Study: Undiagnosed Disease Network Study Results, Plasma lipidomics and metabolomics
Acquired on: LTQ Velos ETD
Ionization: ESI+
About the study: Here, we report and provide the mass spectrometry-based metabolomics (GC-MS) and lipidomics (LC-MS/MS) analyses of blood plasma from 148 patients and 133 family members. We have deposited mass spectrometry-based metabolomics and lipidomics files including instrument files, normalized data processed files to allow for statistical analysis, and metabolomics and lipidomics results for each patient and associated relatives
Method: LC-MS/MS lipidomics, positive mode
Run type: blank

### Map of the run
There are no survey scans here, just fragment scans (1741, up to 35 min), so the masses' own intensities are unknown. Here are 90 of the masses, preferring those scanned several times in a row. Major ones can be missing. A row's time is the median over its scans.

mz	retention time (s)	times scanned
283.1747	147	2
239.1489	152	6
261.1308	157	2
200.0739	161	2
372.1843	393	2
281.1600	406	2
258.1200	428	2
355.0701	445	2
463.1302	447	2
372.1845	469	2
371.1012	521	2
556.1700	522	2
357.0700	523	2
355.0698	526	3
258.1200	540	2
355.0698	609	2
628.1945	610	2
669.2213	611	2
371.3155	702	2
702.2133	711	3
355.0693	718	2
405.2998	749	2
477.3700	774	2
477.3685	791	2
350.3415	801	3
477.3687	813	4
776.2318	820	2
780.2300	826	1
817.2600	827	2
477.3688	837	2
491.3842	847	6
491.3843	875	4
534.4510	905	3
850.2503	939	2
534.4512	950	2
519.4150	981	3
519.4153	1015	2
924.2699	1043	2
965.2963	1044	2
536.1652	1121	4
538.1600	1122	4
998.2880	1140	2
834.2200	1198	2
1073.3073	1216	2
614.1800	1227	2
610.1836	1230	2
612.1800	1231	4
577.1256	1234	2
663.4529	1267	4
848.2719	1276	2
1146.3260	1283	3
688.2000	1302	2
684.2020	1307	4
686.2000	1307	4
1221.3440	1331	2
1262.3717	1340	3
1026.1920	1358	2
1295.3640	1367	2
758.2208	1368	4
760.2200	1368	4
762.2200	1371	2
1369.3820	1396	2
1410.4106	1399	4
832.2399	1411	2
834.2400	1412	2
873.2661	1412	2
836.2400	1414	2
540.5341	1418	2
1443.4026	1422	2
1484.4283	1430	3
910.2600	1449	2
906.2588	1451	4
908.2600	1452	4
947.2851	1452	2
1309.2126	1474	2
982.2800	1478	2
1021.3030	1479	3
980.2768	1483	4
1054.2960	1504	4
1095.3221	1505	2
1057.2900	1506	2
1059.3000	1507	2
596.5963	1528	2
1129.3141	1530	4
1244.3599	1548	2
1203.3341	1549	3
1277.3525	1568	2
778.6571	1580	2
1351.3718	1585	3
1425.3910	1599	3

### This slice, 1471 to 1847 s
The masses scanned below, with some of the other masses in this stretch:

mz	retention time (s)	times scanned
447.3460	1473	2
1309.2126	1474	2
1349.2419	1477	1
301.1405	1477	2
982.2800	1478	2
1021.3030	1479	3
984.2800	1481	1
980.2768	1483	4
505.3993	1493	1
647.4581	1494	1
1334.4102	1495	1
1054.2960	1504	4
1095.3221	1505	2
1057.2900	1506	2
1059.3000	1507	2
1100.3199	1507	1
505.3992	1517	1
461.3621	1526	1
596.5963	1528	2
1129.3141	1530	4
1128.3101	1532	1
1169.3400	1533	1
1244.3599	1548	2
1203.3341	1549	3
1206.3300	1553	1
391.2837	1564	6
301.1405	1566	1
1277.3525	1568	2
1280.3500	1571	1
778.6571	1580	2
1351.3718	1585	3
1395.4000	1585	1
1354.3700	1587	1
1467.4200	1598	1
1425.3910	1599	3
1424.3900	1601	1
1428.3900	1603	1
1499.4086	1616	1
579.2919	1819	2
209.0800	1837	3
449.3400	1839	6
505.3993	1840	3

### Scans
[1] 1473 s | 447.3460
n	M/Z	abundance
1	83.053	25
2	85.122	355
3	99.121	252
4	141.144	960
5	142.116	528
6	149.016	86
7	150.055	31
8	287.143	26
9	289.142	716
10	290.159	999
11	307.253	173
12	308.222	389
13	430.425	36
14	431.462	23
Best ion formula, uncertain: C28H47O4+. This scan alone may not settle the call. Much of the strong signal is not assigned to this ion.

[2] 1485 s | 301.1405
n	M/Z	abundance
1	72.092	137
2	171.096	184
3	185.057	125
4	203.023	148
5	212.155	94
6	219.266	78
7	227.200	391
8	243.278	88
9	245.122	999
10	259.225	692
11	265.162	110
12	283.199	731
Ion formula C16H22NaO4+; adduct and structure open. This ion alone may not settle the call.

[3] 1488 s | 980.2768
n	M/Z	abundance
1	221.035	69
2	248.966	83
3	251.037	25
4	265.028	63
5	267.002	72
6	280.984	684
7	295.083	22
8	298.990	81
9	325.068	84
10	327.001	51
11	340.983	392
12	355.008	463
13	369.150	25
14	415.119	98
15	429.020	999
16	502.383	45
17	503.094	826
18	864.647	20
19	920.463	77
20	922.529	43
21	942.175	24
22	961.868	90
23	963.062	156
Likely siloxane background ion. This scan alone may not settle the call.

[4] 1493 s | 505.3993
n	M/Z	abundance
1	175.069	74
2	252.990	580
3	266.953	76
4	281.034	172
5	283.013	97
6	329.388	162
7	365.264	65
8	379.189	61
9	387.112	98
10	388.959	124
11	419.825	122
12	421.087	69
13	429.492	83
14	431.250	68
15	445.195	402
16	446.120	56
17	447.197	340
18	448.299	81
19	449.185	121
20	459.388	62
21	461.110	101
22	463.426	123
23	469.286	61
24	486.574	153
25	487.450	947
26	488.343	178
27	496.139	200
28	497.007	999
Best ion formula, uncertain: C30H53N2O4+. This scan alone may not settle the call. Much of the strong signal is not assigned to this ion.

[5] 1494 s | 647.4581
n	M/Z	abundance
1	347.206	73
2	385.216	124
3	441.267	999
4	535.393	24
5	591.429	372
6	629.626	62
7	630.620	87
Best ion formula, uncertain: C42H64O3P+. This scan alone may not settle the call.

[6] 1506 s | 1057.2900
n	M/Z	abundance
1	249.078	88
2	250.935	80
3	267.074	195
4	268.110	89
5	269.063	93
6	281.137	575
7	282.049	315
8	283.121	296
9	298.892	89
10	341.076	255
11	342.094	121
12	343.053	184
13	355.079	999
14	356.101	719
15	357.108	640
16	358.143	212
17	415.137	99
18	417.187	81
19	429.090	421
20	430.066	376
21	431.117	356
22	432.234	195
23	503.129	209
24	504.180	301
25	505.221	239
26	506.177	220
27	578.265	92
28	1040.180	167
Likely siloxane background ion. This scan alone may not settle the call.

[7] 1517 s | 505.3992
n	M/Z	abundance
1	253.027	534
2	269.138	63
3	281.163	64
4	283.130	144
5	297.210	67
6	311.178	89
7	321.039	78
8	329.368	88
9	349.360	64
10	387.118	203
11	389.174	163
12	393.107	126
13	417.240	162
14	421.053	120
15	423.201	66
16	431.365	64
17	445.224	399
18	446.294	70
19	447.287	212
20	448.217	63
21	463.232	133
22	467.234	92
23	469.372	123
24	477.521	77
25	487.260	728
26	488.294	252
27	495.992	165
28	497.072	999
Best ion formula, uncertain: C30H53N2O4+. This scan alone may not settle the call. Much of the strong signal is not assigned to this ion.

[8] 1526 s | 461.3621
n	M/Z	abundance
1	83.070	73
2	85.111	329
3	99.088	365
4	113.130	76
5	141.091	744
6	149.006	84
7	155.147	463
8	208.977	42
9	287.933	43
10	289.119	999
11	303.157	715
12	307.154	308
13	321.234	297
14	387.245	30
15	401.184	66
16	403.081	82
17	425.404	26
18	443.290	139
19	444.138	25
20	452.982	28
Best ion formula, uncertain: C29H49O4+. This scan alone may not settle the call. Much of the strong signal is not assigned to this ion.

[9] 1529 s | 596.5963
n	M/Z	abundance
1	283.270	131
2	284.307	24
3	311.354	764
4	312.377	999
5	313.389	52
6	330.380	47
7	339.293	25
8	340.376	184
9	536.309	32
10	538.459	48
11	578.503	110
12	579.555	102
Ion formula C38H78NO3+; adduct and structure open. This scan alone may not settle the call.

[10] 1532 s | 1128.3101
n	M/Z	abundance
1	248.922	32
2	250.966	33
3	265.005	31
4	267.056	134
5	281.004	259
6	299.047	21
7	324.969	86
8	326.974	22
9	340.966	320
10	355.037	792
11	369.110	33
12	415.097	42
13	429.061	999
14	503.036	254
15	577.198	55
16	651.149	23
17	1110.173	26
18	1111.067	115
Likely siloxane background ion. This scan alone may not settle the call.

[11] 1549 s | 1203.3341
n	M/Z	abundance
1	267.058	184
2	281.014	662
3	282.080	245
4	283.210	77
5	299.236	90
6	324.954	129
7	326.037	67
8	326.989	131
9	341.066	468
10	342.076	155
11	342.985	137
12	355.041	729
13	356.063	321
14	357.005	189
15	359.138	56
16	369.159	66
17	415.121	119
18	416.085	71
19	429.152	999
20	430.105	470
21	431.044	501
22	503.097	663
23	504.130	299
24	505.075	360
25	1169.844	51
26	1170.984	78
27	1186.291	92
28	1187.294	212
Likely siloxane background ion. This scan alone may not settle the call.

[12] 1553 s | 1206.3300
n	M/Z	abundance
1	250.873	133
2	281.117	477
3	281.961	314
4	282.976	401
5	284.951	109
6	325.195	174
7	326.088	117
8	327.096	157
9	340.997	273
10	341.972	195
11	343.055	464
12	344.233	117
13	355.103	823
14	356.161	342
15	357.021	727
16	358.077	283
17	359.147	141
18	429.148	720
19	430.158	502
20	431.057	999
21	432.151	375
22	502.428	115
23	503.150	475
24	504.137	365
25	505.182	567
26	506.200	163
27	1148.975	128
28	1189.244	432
Likely siloxane background ion. This scan alone may not settle the call.

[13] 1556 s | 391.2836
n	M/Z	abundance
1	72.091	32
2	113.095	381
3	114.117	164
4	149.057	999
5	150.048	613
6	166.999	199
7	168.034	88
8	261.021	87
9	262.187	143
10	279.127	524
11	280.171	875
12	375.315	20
Best ion formula, uncertain: C24H39O4+. Much of the strong signal is not assigned to this ion.

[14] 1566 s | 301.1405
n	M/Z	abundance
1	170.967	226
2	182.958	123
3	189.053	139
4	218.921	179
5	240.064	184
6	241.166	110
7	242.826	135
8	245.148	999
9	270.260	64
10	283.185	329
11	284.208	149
Best ion formula, uncertain: C16H22NaO4+. This scan alone may not settle the call.

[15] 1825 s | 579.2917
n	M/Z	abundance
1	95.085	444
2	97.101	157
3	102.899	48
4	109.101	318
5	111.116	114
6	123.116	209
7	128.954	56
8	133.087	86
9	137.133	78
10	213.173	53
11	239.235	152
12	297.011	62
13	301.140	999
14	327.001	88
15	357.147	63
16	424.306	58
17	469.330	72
Best ion formula, uncertain: C32H44NaO8+.
Peak formulas, by exact mass:
95.085: C7H11+
97.101: C7H13+
109.101: C8H13+
111.116: C8H15+
123.116: C9H15+
137.133: C10H17+
239.235: C16H31O+
301.140: C16H22NaO4+
357.147: C22H22NaO3+

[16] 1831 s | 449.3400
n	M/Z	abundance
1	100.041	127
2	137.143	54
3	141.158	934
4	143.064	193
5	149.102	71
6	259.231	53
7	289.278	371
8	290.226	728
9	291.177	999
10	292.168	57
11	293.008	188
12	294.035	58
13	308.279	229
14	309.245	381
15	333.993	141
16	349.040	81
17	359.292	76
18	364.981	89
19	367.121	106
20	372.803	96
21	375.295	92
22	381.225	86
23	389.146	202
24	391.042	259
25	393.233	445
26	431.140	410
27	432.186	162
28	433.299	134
Best ion formula, uncertain: C26H45N2O4+. This scan alone may not settle the call. Much of the strong signal is not assigned to this ion.

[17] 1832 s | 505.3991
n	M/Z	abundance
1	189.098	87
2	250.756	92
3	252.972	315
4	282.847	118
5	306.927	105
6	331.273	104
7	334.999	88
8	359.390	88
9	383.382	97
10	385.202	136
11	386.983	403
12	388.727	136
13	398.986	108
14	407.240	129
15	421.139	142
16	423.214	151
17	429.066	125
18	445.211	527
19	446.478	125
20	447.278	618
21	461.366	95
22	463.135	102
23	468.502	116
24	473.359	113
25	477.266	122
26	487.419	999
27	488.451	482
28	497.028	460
Best ion formula, uncertain: C30H53N2O4+. This scan alone may not settle the call. Much of the strong signal is not assigned to this ion.

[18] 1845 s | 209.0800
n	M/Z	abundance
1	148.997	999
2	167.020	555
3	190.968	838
Best ion formula, uncertain: C11H13O4+. This scan alone may not settle the call. Much of the strong signal is not assigned to this ion.

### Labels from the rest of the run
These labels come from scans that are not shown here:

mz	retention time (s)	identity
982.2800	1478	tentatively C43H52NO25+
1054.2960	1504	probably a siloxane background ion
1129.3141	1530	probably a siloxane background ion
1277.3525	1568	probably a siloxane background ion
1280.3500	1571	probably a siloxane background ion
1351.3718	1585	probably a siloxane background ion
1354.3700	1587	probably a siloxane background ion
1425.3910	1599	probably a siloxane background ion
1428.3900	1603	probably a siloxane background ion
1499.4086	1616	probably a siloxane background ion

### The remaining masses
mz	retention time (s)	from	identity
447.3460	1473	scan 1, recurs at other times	tentatively C28H47O4+ (the spectrum may be mixed) (perhaps background, or a peak's tail)
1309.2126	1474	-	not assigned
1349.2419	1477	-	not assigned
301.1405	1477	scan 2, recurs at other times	probably C16H22NaO4+ (perhaps background, or a peak's tail)
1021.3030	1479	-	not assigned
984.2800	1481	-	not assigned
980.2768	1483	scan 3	probably a siloxane background ion
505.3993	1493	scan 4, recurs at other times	tentatively C30H53N2O4+ (the spectrum may be mixed) (perhaps background, or a peak's tail)
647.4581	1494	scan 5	tentatively C42H64O3P+
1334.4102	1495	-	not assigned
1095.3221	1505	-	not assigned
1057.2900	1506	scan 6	probably a siloxane background ion
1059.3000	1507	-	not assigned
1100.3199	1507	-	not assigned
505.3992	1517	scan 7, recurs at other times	tentatively C30H53N2O4+ (the spectrum may be mixed) (perhaps background, or a peak's tail)
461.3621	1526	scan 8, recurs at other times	tentatively C29H49O4+ (the spectrum may be mixed) (perhaps background, or a peak's tail)
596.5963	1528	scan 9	probably C38H78NO3+
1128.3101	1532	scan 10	probably a siloxane background ion
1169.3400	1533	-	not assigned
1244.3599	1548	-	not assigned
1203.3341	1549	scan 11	probably a siloxane background ion
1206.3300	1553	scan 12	probably a siloxane background ion
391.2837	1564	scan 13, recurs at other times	tentatively C24H39O4+ (the spectrum may be mixed) (perhaps background, or a peak's tail)
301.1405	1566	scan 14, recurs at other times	tentatively C16H22NaO4+ (perhaps background, or a peak's tail)
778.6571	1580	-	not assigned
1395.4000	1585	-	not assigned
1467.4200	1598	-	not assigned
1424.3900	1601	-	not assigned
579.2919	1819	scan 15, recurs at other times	tentatively C32H44NaO8+ (perhaps background, or a peak's tail)
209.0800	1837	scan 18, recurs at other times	tentatively C11H13O4+ (the spectrum may be mixed) (perhaps background, or a peak's tail)
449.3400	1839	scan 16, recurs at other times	tentatively C26H45N2O4+ (the spectrum may be mixed) (perhaps background, or a peak's tail)
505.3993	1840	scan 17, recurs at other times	tentatively C30H53N2O4+ (the spectrum may be mixed) (perhaps background, or a peak's tail)